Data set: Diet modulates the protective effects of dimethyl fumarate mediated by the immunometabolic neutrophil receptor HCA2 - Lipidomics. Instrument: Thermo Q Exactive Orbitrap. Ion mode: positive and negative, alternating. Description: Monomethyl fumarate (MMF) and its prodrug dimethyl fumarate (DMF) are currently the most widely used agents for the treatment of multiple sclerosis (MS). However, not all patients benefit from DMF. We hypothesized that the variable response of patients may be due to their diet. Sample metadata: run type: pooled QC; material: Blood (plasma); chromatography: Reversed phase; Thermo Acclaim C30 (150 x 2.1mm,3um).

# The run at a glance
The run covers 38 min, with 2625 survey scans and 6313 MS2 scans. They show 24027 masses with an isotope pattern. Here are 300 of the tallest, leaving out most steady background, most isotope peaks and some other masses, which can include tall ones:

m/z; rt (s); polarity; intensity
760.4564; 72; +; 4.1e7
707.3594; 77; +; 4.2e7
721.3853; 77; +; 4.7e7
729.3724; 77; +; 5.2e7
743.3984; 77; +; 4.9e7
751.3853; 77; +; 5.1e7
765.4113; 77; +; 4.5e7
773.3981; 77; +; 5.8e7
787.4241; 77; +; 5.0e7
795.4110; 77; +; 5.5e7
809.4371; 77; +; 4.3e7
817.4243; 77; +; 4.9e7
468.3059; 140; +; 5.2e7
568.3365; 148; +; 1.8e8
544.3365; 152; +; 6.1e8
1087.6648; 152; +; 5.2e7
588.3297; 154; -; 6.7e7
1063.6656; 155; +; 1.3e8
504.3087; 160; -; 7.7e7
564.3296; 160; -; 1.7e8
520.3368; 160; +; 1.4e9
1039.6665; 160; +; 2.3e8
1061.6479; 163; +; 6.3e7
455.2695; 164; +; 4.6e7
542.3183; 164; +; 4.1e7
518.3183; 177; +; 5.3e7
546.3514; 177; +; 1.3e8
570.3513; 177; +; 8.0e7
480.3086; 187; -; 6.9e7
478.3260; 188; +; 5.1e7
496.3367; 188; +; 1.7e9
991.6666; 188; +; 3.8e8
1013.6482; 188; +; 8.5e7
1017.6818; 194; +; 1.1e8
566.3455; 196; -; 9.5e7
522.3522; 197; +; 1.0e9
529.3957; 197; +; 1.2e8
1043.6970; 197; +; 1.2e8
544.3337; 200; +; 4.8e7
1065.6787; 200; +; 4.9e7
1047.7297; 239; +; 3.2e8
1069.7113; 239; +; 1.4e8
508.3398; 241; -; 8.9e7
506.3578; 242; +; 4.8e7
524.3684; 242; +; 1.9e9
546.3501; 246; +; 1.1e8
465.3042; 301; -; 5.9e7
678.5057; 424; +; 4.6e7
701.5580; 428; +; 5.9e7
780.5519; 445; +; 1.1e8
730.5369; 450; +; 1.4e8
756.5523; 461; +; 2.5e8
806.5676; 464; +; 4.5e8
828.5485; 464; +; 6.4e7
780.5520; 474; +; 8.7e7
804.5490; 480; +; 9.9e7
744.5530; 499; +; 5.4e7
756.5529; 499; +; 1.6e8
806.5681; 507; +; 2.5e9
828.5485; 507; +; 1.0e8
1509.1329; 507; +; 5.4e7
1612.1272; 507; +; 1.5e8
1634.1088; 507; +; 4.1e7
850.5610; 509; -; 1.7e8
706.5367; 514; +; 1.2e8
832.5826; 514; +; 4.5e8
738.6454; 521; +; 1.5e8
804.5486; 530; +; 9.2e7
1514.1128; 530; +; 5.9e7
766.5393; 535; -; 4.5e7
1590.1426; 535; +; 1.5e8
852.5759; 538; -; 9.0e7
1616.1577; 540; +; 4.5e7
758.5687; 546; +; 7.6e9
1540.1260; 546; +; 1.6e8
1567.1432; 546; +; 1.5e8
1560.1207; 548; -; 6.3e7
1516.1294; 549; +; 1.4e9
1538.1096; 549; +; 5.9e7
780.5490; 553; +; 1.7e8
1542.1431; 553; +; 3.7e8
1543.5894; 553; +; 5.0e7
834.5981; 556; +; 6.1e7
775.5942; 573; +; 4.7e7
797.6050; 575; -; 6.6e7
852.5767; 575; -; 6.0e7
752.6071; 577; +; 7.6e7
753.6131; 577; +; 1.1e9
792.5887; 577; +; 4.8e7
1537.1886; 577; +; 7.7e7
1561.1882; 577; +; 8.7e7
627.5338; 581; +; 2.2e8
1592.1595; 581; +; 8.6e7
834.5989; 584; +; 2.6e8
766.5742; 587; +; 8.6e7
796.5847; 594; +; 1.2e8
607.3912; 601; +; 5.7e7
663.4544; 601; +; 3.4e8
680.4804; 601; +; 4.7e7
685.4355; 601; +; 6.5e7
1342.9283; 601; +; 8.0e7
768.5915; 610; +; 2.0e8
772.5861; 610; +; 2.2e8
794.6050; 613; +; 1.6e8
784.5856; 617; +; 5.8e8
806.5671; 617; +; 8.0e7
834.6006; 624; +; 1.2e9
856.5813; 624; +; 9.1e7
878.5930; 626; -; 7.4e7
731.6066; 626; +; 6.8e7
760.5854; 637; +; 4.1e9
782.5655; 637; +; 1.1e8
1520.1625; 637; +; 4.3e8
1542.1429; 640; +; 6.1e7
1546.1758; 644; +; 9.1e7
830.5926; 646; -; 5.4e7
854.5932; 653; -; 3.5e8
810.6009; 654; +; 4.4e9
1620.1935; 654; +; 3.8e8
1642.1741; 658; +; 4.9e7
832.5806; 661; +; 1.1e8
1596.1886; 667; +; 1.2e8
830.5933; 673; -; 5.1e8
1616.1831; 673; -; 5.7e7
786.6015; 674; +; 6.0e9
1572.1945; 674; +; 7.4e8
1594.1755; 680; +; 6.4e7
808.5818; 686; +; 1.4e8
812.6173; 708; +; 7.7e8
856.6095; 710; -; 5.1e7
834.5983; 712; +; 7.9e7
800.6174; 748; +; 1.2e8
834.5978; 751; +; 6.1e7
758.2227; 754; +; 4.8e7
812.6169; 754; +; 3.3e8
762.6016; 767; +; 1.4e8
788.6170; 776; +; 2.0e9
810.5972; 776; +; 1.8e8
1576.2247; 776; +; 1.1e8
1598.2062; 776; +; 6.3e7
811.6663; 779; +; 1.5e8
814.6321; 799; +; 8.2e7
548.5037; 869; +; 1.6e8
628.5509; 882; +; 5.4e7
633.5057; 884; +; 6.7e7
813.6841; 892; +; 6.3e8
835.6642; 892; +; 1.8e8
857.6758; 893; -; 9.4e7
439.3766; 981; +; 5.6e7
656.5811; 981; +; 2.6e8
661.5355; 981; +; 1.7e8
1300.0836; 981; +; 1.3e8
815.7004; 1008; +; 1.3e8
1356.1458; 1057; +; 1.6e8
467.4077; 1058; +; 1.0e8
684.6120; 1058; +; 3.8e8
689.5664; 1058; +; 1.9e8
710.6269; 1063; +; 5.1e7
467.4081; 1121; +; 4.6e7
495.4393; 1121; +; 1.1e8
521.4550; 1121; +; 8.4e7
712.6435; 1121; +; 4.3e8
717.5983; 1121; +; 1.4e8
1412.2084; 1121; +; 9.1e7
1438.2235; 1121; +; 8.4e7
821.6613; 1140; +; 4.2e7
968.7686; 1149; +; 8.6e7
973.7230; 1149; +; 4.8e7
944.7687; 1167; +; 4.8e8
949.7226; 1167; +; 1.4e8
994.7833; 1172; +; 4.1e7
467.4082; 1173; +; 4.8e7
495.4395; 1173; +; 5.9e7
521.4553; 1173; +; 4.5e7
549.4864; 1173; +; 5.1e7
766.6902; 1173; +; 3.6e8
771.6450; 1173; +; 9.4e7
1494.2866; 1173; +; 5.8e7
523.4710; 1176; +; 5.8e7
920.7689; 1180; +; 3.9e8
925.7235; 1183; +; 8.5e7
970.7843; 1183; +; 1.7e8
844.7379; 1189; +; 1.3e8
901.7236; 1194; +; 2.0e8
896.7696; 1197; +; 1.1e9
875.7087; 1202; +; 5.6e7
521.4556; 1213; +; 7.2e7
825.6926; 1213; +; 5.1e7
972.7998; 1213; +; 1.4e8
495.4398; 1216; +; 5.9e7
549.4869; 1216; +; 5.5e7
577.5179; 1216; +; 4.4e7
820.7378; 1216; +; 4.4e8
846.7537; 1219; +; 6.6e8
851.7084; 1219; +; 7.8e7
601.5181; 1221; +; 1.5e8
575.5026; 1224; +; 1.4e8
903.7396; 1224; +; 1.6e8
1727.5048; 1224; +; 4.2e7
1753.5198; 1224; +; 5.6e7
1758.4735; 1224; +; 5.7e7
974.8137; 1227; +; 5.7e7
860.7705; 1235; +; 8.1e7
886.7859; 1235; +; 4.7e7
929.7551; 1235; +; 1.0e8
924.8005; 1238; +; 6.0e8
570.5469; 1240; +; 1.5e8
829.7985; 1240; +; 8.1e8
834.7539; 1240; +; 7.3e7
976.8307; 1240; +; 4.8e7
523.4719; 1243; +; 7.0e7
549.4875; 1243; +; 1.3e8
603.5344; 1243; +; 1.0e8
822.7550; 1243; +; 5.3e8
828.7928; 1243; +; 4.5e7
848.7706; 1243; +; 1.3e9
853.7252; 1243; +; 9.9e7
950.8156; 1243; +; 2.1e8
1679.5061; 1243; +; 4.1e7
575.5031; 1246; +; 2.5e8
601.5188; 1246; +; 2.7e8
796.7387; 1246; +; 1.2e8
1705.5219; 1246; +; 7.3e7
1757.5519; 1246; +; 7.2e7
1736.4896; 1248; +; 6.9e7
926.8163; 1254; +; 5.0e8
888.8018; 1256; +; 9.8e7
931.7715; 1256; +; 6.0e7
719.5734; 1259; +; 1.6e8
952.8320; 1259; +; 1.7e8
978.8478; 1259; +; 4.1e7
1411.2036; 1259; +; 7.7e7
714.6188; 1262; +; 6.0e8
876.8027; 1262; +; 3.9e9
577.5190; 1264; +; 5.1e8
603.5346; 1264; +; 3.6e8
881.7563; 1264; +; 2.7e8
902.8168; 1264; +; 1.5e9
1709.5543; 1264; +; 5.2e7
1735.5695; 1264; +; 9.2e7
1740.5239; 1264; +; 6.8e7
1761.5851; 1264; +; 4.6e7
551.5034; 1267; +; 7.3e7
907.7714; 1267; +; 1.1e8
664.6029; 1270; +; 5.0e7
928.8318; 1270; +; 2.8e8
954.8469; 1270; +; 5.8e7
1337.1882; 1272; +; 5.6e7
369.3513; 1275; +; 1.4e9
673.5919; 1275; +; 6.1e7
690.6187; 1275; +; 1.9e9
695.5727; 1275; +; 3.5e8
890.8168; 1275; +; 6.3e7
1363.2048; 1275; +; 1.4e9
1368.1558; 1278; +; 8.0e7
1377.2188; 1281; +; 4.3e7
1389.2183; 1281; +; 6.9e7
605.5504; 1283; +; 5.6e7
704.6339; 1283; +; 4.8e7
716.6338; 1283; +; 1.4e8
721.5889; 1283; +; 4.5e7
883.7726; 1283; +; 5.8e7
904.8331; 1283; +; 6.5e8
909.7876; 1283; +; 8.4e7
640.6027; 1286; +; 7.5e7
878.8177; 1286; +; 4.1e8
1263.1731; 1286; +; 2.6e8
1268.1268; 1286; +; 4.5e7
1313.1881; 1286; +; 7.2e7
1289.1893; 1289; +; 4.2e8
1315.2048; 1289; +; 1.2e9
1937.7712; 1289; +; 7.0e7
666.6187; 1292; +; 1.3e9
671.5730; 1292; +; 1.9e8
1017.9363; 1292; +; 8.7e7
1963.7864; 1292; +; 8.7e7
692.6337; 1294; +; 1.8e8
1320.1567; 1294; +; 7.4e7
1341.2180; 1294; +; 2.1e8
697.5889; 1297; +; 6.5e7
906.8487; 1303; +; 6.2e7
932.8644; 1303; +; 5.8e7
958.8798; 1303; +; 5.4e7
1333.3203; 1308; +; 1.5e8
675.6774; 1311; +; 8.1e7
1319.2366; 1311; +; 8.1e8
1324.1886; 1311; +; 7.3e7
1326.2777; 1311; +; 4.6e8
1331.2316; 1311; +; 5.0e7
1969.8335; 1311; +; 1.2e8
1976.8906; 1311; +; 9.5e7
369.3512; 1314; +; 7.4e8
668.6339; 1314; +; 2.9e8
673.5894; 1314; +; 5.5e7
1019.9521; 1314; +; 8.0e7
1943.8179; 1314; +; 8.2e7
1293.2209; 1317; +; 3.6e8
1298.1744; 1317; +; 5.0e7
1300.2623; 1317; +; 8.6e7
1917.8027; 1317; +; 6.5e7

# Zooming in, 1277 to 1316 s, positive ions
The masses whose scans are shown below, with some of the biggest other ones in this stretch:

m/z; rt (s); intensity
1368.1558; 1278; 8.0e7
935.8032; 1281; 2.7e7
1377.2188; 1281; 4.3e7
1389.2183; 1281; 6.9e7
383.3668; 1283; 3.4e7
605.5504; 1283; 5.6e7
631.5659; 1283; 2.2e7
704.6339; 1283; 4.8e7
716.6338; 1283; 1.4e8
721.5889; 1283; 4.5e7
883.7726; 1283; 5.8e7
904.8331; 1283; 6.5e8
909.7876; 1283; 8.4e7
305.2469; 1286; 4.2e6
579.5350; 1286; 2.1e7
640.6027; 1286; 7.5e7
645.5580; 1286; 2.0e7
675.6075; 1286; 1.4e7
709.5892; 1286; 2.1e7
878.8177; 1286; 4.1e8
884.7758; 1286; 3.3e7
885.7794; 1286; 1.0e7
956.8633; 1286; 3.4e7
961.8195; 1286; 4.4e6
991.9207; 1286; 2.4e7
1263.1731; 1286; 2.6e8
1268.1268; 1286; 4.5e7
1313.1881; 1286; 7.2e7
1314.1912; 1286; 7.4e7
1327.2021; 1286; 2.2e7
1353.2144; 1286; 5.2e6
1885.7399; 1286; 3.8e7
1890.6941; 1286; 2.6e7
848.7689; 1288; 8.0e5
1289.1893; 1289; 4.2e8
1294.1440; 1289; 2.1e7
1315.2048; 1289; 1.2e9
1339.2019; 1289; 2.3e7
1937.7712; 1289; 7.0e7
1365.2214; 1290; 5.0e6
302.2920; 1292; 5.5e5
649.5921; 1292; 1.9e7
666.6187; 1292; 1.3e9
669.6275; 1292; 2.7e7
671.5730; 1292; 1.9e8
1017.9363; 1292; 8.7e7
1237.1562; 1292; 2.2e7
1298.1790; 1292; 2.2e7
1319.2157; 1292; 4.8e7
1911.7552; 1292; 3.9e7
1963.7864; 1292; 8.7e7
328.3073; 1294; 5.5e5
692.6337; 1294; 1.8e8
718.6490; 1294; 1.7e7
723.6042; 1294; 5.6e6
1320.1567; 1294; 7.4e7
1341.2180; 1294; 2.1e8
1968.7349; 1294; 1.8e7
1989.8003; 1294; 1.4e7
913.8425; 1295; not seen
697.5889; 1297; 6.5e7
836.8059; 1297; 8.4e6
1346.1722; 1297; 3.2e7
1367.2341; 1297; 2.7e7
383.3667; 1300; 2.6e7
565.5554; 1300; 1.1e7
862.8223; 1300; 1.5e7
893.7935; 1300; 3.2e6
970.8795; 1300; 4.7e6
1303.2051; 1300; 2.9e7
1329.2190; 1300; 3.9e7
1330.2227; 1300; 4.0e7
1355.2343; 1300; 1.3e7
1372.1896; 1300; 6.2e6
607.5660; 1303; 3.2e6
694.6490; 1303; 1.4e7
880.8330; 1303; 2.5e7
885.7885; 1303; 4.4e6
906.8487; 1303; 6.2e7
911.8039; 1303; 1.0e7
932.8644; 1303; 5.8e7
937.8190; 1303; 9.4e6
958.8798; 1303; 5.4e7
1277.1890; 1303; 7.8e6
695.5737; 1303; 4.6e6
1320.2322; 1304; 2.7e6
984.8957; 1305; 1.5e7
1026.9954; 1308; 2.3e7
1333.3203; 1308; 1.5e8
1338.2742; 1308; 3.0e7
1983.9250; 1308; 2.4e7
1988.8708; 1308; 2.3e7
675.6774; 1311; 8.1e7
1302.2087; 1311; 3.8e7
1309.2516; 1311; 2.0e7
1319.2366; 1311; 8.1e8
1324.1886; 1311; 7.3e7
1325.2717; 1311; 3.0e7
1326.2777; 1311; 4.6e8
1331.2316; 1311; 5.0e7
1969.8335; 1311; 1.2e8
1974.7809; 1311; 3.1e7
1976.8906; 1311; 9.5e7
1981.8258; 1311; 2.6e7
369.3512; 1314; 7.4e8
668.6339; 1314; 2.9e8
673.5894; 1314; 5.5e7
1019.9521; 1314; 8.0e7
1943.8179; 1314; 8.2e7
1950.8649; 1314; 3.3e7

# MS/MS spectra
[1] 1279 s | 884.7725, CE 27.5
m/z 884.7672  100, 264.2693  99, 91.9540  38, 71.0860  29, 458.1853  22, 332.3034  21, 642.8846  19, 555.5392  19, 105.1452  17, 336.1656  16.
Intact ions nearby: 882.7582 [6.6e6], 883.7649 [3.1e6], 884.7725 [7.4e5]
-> Ion formula probably C56H102NO6+. A better scan would help confirm this.

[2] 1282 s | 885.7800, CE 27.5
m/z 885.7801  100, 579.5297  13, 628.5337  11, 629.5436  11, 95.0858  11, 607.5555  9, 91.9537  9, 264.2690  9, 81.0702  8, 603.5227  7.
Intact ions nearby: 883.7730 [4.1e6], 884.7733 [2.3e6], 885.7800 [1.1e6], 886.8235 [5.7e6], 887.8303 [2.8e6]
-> Ion formula probably C55H104NaO6+. What was isolated is the M+2 isotope of that ion.

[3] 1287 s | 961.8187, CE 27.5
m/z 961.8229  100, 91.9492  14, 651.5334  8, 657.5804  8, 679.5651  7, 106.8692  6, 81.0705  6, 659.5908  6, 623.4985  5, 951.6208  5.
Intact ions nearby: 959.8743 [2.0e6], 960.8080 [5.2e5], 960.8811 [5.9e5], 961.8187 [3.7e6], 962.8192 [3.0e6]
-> Ion formula C61H110NaO6+; adduct and structure open. Estimated probability 0.91. Class: Glycerolipids. A better scan would help confirm this.
Peak assignments:
  81.0705 C6H9+
  623.4985 C39H68NaO4+
  961.8229 C61H110NaO6+ (precursor)

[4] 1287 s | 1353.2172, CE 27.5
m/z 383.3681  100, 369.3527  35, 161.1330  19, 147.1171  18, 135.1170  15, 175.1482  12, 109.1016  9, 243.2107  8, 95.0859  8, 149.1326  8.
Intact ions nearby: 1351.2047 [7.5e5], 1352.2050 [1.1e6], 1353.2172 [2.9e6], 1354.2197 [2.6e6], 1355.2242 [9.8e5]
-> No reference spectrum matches. No formula scored well. By mass alone: 161.1330 C12H17+, 149.1326 C11H17+, 147.1171 C11H15+, 135.1170 C10H15+, 109.1016 C8H13+, 95.0859 C7H11+.

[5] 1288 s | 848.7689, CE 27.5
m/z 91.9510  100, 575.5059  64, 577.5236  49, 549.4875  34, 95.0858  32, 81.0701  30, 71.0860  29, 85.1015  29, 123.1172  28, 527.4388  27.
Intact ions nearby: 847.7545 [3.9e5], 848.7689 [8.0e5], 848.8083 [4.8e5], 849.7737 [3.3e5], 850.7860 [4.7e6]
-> Ion formula C53H102NO6+; adduct and structure open. Estimated probability 1.00.
Peak assignments:
  71.0860 C5H11+
  81.0701 C6H9+
  85.1015 C6H13+
  95.0858 C7H11+
  123.1172 C9H15+
  549.4875 C35H65O4+
  575.5059 C37H67O4+
  577.5236 C37H69O4+

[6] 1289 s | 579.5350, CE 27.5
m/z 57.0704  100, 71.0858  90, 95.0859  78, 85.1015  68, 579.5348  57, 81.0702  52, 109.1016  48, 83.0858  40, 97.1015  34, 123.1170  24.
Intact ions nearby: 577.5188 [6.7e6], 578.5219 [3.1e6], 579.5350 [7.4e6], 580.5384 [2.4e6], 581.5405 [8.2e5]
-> Ion formula C37H71O4+; adduct and structure open. Estimated probability 1.00. Class: Glycerolipids.
Peak assignments:
  57.0704 C4H9+
  71.0858 C5H11+
  81.0702 C6H9+
  83.0858 C6H11+
  85.1015 C6H13+
  95.0859 C7H11+
  97.1015 C7H13+
  109.1016 C8H13+
  123.1170 C9H15+
  579.5348 C37H71O4+ (precursor)

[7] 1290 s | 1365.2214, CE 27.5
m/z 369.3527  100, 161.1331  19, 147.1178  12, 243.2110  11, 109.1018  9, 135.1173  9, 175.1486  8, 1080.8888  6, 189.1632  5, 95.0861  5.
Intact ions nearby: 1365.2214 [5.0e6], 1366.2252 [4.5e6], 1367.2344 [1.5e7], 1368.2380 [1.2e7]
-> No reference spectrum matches. No formula scored well. By mass alone: 161.1331 C12H17+, 147.1178 C11H15+, 135.1173 C10H15+, 109.1018 C8H13+, 95.0861 C7H11+.

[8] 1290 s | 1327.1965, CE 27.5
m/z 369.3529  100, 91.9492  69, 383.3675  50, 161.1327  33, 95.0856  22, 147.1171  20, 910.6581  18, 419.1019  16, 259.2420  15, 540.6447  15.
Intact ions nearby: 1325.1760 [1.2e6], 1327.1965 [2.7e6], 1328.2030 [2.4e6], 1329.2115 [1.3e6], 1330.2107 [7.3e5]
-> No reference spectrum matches. No formula scored well. By mass alone: 161.1327 C12H17+, 147.1171 C11H15+, 95.0856 C7H11+.

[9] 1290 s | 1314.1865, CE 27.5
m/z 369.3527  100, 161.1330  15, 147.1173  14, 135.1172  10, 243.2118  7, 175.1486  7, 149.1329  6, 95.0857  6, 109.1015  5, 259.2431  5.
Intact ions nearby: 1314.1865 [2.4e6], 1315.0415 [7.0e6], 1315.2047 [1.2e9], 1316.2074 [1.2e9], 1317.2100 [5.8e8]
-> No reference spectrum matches. No formula scored well. By mass alone: 161.1330 C12H17+, 149.1329 C11H17+, 147.1173 C11H15+, 135.1172 C10H15+, 95.0857 C7H11+.

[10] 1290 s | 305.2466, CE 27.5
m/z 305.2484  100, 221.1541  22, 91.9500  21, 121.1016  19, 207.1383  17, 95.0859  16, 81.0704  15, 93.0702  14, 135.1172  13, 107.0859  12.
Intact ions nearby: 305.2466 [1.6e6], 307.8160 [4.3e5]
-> Ion formula C20H33O2+; adduct and structure open. Estimated probability 1.00. Class: Fatty Acyls.
Peak assignments:
  81.0704 C6H9+
  93.0702 C7H9+
  95.0859 C7H11+
  107.0859 C8H11+
  121.1016 C9H13+
  135.1172 C10H15+
  207.1383 C13H19O2+
  221.1541 C14H21O2+
  305.2484 C20H33O2+ (precursor)

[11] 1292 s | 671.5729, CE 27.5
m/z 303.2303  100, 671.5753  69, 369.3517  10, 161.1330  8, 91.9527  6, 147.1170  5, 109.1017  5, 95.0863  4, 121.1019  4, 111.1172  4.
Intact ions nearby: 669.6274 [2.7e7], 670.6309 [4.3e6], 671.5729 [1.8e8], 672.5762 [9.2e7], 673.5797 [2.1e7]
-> A weak lead: CE 18:2, C45H76O2, [M+Na]+. Estimated probability 0.57.
Peak assignments:
  109.1017 C8H13+
  147.1170 C11H15+
  161.1330 C12H17+
  303.2303 C18H32NaO2+
  671.5753 C45H76NaO2+ (precursor)

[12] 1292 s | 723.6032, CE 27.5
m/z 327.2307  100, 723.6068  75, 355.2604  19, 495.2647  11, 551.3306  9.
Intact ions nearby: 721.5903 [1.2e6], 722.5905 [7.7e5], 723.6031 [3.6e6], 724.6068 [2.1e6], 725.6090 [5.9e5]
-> Likely SE 29:1/20:4, CCC=CCC=CCC=CCC=CCCCCCCC(=O)OC1CCC2(C)C(=CCC3C2CCC2(C)C(C(C)CCC(CC)C(C)C)CCC32)C1 or a close isomer (C49H80O2, [M+Na]+). Another ion of the same compound would help confirm this. Estimated probability 0.72.
Peak assignments:
  355.2604 C22H36NaO2+
  723.6068 C49H80NaO2+ (precursor)

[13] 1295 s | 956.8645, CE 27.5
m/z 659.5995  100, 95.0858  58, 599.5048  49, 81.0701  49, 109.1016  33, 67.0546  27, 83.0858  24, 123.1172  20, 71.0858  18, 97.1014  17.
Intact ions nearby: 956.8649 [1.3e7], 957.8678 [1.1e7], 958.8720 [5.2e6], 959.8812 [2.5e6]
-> Level 3: TG 58:4 | C61H110O6 | [M+NH4]+. Sum composition; the individual chains are not resolved.
Peak assignments:
  67.0546 C5H7+
  71.0858 C5H11+
  81.0701 C6H9+
  83.0858 C6H11+
  95.0858 C7H11+
  97.1014 C7H13+
  109.1016 C8H13+
  123.1172 C9H15+
  599.5048 C39H67O4+
  659.5995 C43H79O4+

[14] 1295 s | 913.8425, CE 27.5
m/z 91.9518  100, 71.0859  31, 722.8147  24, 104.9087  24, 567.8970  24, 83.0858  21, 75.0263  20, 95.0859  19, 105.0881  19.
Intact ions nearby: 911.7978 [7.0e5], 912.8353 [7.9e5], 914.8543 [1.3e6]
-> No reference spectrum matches. No formula scored well. By mass alone: 95.0859 C7H11+, 83.0858 C6H11+, 71.0859 C5H11+.

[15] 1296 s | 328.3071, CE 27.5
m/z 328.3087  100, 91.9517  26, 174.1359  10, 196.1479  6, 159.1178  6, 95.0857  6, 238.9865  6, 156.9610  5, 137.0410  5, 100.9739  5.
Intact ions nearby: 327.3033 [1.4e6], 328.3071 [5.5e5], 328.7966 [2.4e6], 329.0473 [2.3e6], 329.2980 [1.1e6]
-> Ion formula probably C24H39+. What was isolated is the M+1 isotope of that ion. The spectrum may be mixed.

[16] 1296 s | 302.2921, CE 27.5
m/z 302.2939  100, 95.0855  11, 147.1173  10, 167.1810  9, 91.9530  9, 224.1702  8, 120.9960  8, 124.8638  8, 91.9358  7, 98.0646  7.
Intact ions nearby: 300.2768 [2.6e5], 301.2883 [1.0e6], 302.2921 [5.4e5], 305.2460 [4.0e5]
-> Ion formula probably C22H37+. What was isolated is the M+1 isotope of that ion.

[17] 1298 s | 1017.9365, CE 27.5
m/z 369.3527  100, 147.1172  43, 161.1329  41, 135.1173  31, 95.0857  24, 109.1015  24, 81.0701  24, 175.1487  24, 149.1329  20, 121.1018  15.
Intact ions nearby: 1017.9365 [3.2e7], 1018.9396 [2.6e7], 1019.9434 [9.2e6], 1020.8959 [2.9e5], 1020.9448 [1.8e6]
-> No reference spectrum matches. No formula scored well. By mass alone: 161.1329 C12H17+, 149.1329 C11H17+, 147.1172 C11H15+, 135.1173 C10H15+, 121.1018 C9H13+, 109.1015 C8H13+, 95.0857 C7H11+, 81.0701 C6H9+.

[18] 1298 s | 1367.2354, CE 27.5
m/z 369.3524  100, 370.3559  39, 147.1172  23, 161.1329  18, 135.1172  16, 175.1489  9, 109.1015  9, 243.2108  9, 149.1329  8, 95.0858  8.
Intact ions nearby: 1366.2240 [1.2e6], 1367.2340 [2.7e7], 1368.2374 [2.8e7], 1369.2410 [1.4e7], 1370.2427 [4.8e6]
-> Likely the lipid CE 20:3 (C47H78O2, [2M+NH4]+). Another ion of the same compound would help confirm this. Estimated probability 0.84.
Peak assignments:
  95.0858 C7H11+
  109.1015 C8H13+
  135.1172 C10H15+
  147.1172 C11H15+
  149.1329 C11H17+
  161.1329 C12H17+
  175.1489 C13H19+
  243.2108 C18H27+
  369.3524 C27H45+

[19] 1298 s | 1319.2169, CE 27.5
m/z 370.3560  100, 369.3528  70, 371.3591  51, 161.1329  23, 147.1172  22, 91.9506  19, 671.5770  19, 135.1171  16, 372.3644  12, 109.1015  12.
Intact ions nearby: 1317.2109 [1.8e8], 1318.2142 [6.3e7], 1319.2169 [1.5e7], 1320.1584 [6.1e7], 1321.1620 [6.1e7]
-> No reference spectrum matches. No formula scored well. By mass alone: 161.1329 C12H17+, 147.1172 C11H15+, 135.1171 C10H15+, 109.1015 C8H13+.

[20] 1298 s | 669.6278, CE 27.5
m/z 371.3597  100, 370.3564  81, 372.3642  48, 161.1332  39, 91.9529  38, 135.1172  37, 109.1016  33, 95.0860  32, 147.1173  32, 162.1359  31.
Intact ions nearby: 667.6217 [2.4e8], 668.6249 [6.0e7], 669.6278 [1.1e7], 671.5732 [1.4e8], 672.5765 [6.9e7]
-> Ion formula probably C44H81N2O2+. The call may need more than this one scan. Estimated probability 0.61.
Peak assignments:
  95.0860 C7H11+
  109.1016 C8H13+
  135.1172 C10H15+
  147.1173 C11H15+
  161.1332 C12H17+

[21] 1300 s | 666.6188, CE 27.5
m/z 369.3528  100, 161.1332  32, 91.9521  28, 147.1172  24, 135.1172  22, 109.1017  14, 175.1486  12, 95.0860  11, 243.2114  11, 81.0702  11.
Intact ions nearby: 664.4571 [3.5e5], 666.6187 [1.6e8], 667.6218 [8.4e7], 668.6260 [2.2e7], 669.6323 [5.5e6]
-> Comes out with scan 11, and together they fit one molecule, C45H76O2, as [M+Na]+ there and [M+NH4]+ here. Lipid: CE 18:2 (C45H76O2, [M+NH4]+). Double-bond position and branching are not determined.
Peak assignments:
  81.0702 C6H9+
  95.0860 C7H11+
  109.1017 C8H13+
  135.1172 C10H15+
  147.1172 C11H15+
  161.1332 C12H17+
  175.1486 C13H19+
  243.2114 C18H27+
  369.3528 C27H45+

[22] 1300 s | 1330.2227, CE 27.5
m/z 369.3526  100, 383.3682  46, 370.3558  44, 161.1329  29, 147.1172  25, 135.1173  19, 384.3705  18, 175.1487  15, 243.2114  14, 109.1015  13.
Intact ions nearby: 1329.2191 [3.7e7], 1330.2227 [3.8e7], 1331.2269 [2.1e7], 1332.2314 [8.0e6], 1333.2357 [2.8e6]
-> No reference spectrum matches. No formula scored well. By mass alone: 161.1329 C12H17+, 147.1172 C11H15+, 135.1173 C10H15+, 109.1015 C8H13+.

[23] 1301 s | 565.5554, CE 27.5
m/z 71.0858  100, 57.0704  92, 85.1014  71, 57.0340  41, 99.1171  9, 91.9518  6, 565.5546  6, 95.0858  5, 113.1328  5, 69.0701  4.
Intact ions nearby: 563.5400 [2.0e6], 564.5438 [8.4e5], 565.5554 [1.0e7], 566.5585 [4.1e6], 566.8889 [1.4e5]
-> The ion is best explained as C37H73O3+.
Peak assignments:
  57.0340 C3H5O+
  57.0704 C4H9+
  69.0701 C5H9+
  71.0858 C5H11+
  85.1014 C6H13+
  95.0858 C7H11+
  99.1171 C7H15+
  113.1328 C8H17+
  565.5546 C37H73O3+ (precursor)

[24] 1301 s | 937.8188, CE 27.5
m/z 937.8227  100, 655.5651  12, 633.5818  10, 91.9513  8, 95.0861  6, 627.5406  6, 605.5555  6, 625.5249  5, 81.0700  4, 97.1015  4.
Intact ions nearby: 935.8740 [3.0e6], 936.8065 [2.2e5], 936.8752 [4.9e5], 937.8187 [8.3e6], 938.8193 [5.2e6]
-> C59H110NaO6+; most likely C59H110O6 as [M+Na]+. No structure assigned. Estimated probability 0.83.
Peak assignments:
  81.0700 C6H9+
  95.0861 C7H11+
  97.1015 C7H13+
  605.5555 C39H73O4+
  627.5406 C41H71O4+
  937.8227 C59H110NaO6+ (precursor)

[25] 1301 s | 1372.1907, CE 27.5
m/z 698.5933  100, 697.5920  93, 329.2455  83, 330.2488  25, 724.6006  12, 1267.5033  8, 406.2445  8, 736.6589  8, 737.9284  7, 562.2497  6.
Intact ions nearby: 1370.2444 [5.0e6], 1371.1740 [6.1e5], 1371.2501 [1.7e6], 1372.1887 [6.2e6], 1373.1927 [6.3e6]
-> Appears at about the same time as scan 18, and the two masses fit one molecule, C47H78O2, as [2M+NH4]+ there and [2M+Na]+ here. That would make the ion C94H156NaO4+.

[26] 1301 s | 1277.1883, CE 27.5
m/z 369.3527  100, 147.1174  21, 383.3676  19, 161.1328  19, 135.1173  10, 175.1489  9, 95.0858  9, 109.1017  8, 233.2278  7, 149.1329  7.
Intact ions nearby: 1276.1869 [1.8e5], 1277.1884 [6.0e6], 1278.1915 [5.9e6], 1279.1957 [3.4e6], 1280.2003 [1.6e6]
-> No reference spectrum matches. No formula scored well. By mass alone: 161.1328 C12H17+, 149.1329 C11H17+, 147.1174 C11H15+, 135.1173 C10H15+, 109.1017 C8H13+, 95.0858 C7H11+.

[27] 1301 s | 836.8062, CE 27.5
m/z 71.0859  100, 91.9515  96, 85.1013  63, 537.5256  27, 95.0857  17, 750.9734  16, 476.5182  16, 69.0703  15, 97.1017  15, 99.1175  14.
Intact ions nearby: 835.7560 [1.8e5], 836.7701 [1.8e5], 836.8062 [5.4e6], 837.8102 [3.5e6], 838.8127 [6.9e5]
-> C53H106NO5+; most likely C53H102O5 as [M+NH4]+. No structure assigned. Estimated probability 0.73.
Peak assignments:
  69.0703 C5H9+
  71.0859 C5H11+
  85.1013 C6H13+
  95.0857 C7H11+
  97.1017 C7H13+
  99.1175 C7H15+
  476.5182 C33H66N+
  537.5256 C35H69O3+

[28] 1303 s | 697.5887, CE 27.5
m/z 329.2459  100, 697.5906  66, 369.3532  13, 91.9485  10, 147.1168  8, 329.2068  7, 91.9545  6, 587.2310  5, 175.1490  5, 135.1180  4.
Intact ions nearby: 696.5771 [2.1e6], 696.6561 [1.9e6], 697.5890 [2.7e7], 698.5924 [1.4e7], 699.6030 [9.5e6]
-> C47H78NaO2+; most likely C47H78O2 as [M+Na]+. No structure assigned. Estimated probability 0.92. Class: Steroids and steroid derivatives.
Peak assignments:
  135.1180 C10H15+
  147.1168 C11H15+
  175.1490 C13H19+
  329.2459 C20H34NaO2+
  697.5906 C47H78NaO2+ (precursor)

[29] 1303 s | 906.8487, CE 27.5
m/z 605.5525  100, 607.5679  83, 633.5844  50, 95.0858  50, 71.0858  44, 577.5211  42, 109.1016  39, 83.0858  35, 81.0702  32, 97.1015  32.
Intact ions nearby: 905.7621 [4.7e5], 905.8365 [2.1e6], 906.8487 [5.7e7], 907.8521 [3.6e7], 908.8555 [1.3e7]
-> Lipid: TG 54:1 (C57H108O6, [M+NH4]+). Only the total of carbons and double bonds is known.
Peak assignments:
  71.0858 C5H11+
  81.0702 C6H9+
  83.0858 C6H11+
  95.0858 C7H11+
  97.1015 C7H13+
  109.1016 C8H13+
  577.5211 C37H69O4+
  605.5525 C39H73O4+
  607.5679 C39H75O4+
  633.5844 C41H77O4+

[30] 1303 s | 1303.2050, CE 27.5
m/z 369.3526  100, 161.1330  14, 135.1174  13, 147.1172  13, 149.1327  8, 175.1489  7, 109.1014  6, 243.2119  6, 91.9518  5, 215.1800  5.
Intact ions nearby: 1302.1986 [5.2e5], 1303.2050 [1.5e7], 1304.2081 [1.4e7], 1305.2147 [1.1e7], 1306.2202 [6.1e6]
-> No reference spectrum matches. No formula scored well. By mass alone: 161.1330 C12H17+, 149.1327 C11H17+, 147.1172 C11H15+, 135.1174 C10H15+, 109.1014 C8H13+.

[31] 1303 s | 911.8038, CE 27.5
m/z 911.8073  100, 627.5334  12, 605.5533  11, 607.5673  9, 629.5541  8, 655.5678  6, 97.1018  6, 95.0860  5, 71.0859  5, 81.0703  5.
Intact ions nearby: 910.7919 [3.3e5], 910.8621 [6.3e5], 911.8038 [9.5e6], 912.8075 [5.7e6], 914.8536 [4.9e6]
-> Comes out with scan 29, and together they fit one molecule, C57H108O6, as [M+NH4]+ there and [M+Na]+ here. The ion is then C57H108NaO6+.
Peak assignments:
  71.0859 C5H11+
  81.0703 C6H9+
  95.0860 C7H11+
  97.1018 C7H13+
  627.5334 C39H72NaO4+
  655.5678 C41H76NaO4+
  911.8073 C57H108NaO6+ (precursor)

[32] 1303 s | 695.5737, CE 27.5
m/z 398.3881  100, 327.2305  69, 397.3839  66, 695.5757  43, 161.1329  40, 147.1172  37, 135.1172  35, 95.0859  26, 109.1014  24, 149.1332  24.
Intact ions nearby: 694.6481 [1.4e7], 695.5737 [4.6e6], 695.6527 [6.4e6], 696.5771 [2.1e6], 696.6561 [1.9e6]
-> C47H76NaO2+; most likely C47H76O2 as [M+Na]+. No structure assigned. Estimated probability 0.80. The spectrum may be mixed.
Peak assignments:
  95.0859 C7H11+
  109.1014 C8H13+
  135.1172 C10H15+
  147.1172 C11H15+
  149.1332 C11H17+
  161.1329 C12H17+
  695.5757 C47H76NaO2+ (precursor)

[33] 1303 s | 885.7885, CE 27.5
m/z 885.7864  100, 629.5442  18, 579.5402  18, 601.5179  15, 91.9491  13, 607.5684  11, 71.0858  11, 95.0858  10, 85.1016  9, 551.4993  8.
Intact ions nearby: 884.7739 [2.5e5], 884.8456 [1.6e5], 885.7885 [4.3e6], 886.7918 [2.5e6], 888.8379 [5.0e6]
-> Ion formula C55H106NaO6+; adduct and structure open. Estimated probability 0.96.
Peak assignments:
  71.0858 C5H11+
  85.1016 C6H13+
  95.0858 C7H11+
  551.4993 C33H68NaO4+
  579.5402 C37H71O4+
  601.5179 C37H70NaO4+
  885.7864 C55H106NaO6+ (precursor)

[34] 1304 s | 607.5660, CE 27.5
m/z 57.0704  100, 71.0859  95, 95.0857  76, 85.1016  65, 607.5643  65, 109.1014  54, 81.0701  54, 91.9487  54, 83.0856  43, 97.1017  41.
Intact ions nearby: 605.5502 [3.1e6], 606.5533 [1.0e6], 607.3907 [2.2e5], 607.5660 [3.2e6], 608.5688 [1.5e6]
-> Comes out with scan 29, which has this ion among its fragments, so it may be a piece broken off in the ion source. From this scan alone: C39H75O4+; most likely C39H76O5 as [M+H-H2O]+. No structure assigned. Estimated probability 0.87. Class: Glycerolipids.
Peak assignments:
  57.0704 C4H9+
  71.0859 C5H11+
  81.0701 C6H9+
  83.0856 C6H11+
  85.1016 C6H13+
  95.0857 C7H11+
  97.1017 C7H13+
  109.1014 C8H13+
  607.5643 C39H75O4+ (precursor)

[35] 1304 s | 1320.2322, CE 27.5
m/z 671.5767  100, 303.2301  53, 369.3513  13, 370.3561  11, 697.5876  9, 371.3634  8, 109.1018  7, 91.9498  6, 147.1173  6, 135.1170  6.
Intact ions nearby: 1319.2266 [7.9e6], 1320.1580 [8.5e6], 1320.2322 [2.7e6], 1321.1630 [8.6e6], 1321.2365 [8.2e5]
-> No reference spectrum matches. No formula scored well. By mass alone: 147.1173 C11H15+, 135.1170 C10H15+, 109.1018 C8H13+. The spectrum may be mixed.

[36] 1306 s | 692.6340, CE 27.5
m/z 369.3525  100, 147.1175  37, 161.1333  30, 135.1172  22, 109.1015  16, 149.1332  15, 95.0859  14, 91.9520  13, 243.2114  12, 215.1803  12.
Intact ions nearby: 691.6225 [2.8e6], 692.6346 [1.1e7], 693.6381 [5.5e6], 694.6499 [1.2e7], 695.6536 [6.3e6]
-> Elutes with scan 18, and together they fit one molecule, C47H78O2, as [2M+NH4]+ there and [M+NH4]+ here. CE 20:3, C47H78O2, [M+NH4]+; cholesteryl ester by its class-specific fragments.
Peak assignments:
  95.0859 C7H11+
  109.1015 C8H13+
  135.1172 C10H15+
  147.1175 C11H15+
  149.1332 C11H17+
  161.1333 C12H17+
  215.1803 C16H23+
  243.2114 C18H27+
  369.3525 C27H45+

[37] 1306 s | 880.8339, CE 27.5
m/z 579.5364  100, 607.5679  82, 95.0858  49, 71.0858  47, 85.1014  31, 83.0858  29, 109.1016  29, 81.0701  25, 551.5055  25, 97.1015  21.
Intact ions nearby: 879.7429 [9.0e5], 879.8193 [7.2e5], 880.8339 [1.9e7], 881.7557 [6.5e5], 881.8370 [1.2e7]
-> Lipid: TG 52:0 (C55H106O6, [M+NH4]+).
Peak assignments:
  71.0858 C5H11+
  81.0701 C6H9+
  83.0858 C6H11+
  85.1014 C6H13+
  95.0858 C7H11+
  97.1015 C7H13+
  109.1016 C8H13+
  551.5055 C35H67O4+
  579.5364 C37H71O4+
  607.5679 C39H75O4+

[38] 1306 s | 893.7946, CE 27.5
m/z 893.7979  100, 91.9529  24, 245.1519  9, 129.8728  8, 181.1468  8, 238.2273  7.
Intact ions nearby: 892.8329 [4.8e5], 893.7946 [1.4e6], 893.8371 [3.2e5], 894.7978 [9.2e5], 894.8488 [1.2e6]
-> Ion formula C57H106NaO5+; adduct and structure open. Another ion of the same compound would help confirm this.

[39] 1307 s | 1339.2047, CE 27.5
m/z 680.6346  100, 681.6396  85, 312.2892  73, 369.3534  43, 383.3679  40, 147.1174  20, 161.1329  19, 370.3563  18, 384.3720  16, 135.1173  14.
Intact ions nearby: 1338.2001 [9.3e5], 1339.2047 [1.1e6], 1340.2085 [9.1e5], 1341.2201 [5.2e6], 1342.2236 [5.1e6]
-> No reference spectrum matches. No formula scored well. By mass alone: 161.1329 C12H17+, 147.1174 C11H15+, 135.1173 C10H15+.

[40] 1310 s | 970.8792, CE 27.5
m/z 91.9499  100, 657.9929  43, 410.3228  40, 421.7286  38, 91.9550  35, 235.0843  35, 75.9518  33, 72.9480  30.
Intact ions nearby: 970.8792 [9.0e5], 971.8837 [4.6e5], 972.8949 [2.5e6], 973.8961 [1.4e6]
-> Ion formula probably C62H116NO6+. Some main peaks are unassigned, so the spectrum may be mixed.

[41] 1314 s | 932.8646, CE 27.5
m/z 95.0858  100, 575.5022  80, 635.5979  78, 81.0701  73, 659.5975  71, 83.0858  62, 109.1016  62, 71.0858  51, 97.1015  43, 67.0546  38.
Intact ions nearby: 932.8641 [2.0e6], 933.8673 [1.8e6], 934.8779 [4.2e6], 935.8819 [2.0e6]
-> This mass peaks at the same time as that of scan 24, and together they fit one molecule, C59H110O6, as [M+Na]+ there and [M+NH4]+ here. Lipid: TG 56:2 (C59H110O6, [M+NH4]+). Sum composition; the individual chains are not resolved.
Peak assignments:
  67.0546 C5H7+
  71.0858 C5H11+
  81.0701 C6H9+
  83.0858 C6H11+
  95.0858 C7H11+
  97.1015 C7H13+
  109.1016 C8H13+
  575.5022 C37H67O4+
  635.5979 C41H79O4+
  659.5975 C43H79O4+

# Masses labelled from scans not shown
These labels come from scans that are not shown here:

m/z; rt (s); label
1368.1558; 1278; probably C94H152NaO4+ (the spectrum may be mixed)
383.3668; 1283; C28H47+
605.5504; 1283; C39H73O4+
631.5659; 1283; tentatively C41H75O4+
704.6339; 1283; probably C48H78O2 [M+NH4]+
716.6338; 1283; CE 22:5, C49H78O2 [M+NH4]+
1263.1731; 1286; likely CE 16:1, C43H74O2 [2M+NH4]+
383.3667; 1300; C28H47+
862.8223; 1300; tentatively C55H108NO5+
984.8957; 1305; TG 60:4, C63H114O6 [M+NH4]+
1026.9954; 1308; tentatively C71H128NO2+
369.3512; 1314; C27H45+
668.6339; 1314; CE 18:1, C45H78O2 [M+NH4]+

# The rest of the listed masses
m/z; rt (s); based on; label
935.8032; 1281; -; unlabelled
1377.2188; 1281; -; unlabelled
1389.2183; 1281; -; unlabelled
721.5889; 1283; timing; probably [M+Na]+ of the molecule that gives 716.6338 (CE 22:5)
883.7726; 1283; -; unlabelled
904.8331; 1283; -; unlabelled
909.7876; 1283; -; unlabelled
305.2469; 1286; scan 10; C20H33O2+
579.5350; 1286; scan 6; C37H71O4+
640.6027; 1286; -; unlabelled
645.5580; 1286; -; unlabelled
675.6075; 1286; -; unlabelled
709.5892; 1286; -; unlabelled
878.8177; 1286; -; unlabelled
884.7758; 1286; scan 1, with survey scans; probably an isotope peak of 883.7726, and not the ion that its scan alone suggests
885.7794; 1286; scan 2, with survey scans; probably an isotope peak of 883.7726
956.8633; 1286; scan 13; TG 58:4, C61H110O6 [M+NH4]+
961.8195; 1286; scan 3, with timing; probably [M+Na]+ of the molecule that gives 956.8633 (TG 58:4)
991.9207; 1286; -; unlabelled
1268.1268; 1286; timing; probably [2M+Na]+ of the molecule that gives 1263.1731 (likely CE 16:1)
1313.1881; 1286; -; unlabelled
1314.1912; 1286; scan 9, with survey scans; probably an isotope peak of 1313.1881
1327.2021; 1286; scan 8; unlabelled
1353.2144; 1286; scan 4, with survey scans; probably an isotope peak of 1351.2048
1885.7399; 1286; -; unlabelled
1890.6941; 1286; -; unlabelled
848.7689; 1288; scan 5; C53H102NO6+
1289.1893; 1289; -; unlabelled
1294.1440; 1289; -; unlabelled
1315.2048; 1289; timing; probably [2M+NH4]+ of the molecule that gives 666.6187 (CE 18:2)
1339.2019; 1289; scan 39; unlabelled
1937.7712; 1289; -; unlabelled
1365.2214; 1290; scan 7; unlabelled
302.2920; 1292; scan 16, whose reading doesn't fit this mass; unlabelled
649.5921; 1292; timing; probably [M+H]+ of the molecule that gives 666.6187 (CE 18:2)
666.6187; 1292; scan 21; CE 18:2, C45H76O2 [M+NH4]+
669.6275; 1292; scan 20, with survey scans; probably an isotope peak of 666.6187, and not the ion that its scan alone suggests
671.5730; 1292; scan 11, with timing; probably [M+Na]+ of the molecule that gives 666.6187 (CE 18:2)
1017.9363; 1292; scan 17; unlabelled
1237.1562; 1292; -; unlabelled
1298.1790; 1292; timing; probably [2M+H]+ of the molecule that gives 666.6187 (CE 18:2)
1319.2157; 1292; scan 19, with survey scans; probably an isotope peak of 1315.2048
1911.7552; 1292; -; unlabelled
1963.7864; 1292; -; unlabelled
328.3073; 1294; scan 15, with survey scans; probably an isotope peak of 327.3038
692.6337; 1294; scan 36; CE 20:3, C47H78O2 [M+NH4]+
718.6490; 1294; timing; probably [M+NH4]+ of the molecule that gives 723.6042 (likely SE 29:1/20:4 or an isomer)
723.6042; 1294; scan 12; likely SE 29:1/20:4 or an isomer, C49H80O2 [M+Na]+
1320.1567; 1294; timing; probably [2M+Na]+ of the molecule that gives 666.6187 (CE 18:2)
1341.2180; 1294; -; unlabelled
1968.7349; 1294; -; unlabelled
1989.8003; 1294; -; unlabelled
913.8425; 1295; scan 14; unlabelled
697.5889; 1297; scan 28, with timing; probably [M+Na]+ of the molecule that gives 692.6337 (CE 20:3)
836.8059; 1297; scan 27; probably C53H102O5 [M+NH4]+
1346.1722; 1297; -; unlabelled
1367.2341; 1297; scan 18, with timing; probably [2M+NH4]+ of the molecule that gives 692.6337 (CE 20:3)
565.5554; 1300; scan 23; C37H73O3+
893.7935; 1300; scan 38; probably C57H106NaO5+
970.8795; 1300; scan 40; tentatively C62H116NO6+ (the spectrum may be mixed)
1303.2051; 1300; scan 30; unlabelled
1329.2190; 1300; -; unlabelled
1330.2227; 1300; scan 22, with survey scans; probably an isotope peak of 1329.2190
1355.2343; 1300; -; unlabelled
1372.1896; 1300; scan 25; probably C94H156NaO4+ (the spectrum may be mixed)
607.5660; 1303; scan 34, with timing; C39H75O4+, probably an in-source fragment of the molecule that gives 906.8487 (TG 54:1)
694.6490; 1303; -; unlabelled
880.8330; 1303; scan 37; TG 52:0, C55H106O6 [M+NH4]+
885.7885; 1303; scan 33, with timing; probably [M+Na]+ of the molecule that gives 880.8330 (TG 52:0)
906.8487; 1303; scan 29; TG 54:1, C57H108O6 [M+NH4]+
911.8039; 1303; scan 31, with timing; probably [M+Na]+ of the molecule that gives 906.8487 (TG 54:1)
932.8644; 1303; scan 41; TG 56:2, C59H110O6 [M+NH4]+
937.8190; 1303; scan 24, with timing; probably [M+Na]+ of the molecule that gives 932.8644 (TG 56:2)
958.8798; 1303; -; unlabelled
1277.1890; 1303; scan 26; unlabelled
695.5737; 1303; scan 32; probably C47H76O2 [M+Na]+ (the spectrum may be mixed)
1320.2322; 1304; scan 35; unlabelled
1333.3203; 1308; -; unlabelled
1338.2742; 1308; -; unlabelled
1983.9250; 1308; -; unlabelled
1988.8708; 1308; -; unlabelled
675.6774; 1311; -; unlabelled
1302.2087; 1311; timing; probably [2M+H]+ of the molecule that gives 668.6339 (CE 18:1)
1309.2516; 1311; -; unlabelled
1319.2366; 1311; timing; probably [2M+NH4]+ of the molecule that gives 668.6339 (CE 18:1)
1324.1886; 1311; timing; probably [2M+Na]+ of the molecule that gives 668.6339 (CE 18:1)
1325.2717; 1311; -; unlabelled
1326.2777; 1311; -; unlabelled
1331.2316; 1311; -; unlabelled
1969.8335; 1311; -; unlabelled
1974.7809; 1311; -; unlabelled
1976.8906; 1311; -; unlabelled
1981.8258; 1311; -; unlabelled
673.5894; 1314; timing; probably [M+Na]+ of the molecule that gives 668.6339 (CE 18:1)
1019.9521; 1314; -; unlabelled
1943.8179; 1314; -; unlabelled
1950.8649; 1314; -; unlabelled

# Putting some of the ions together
- At 1283 s, 2 masses probably come from one molecule, CE 22:5 (C49H78O2): 716.6338 [M+NH4]+ and 721.5889 [M+Na]+.
- At 1286 s, 2 masses probably come from one molecule, TG 58:4 (C61H110O6): 956.8633 [M+NH4]+ and 961.8195 [M+Na]+.
- At 1286 s, 2 masses probably come from one molecule, likely CE 16:1 (C43H74O2): 1263.1731 [2M+NH4]+ and 1268.1268 [2M+Na]+.
- At 1292 s, 6 masses probably come from one molecule, CE 18:2 (C45H76O2): 666.6187 [M+NH4]+, 649.5921 [M+H]+, 671.5730 [M+Na]+, 1298.1790 [2M+H]+, 1320.1567 [2M+Na]+ and 1315.2048 [2M+NH4]+.
- At 1294 s, 3 masses probably come from one molecule, CE 20:3 (C47H78O2): 692.6337 [M+NH4]+, 697.5889 [M+Na]+ and 1367.2341 [2M+NH4]+.
- At 1294 s, 2 masses probably come from one molecule, likely SE 29:1/20:4 or an isomer (C49H80O2): 723.6042 [M+Na]+ and 718.6490 [M+NH4]+.
- At 1303 s, 3 masses probably come from one molecule, TG 54:1 (C57H108O6): 906.8487 [M+NH4]+, 911.8039 [M+Na]+ and 607.5660 fragment.
- At 1303 s, 2 masses probably come from one molecule, TG 56:2 (C59H110O6): 932.8644 [M+NH4]+ and 937.8190 [M+Na]+.
- At 1303 s, 2 masses probably come from one molecule, TG 52:0 (C55H106O6): 880.8330 [M+NH4]+ and 885.7885 [M+Na]+.
- At 1314 s, 5 masses probably come from one molecule, CE 18:1 (C45H78O2): 668.6339 [M+NH4]+, 673.5894 [M+Na]+, 1302.2087 [2M+H]+, 1324.1886 [2M+Na]+ and 1319.2366 [2M+NH4]+.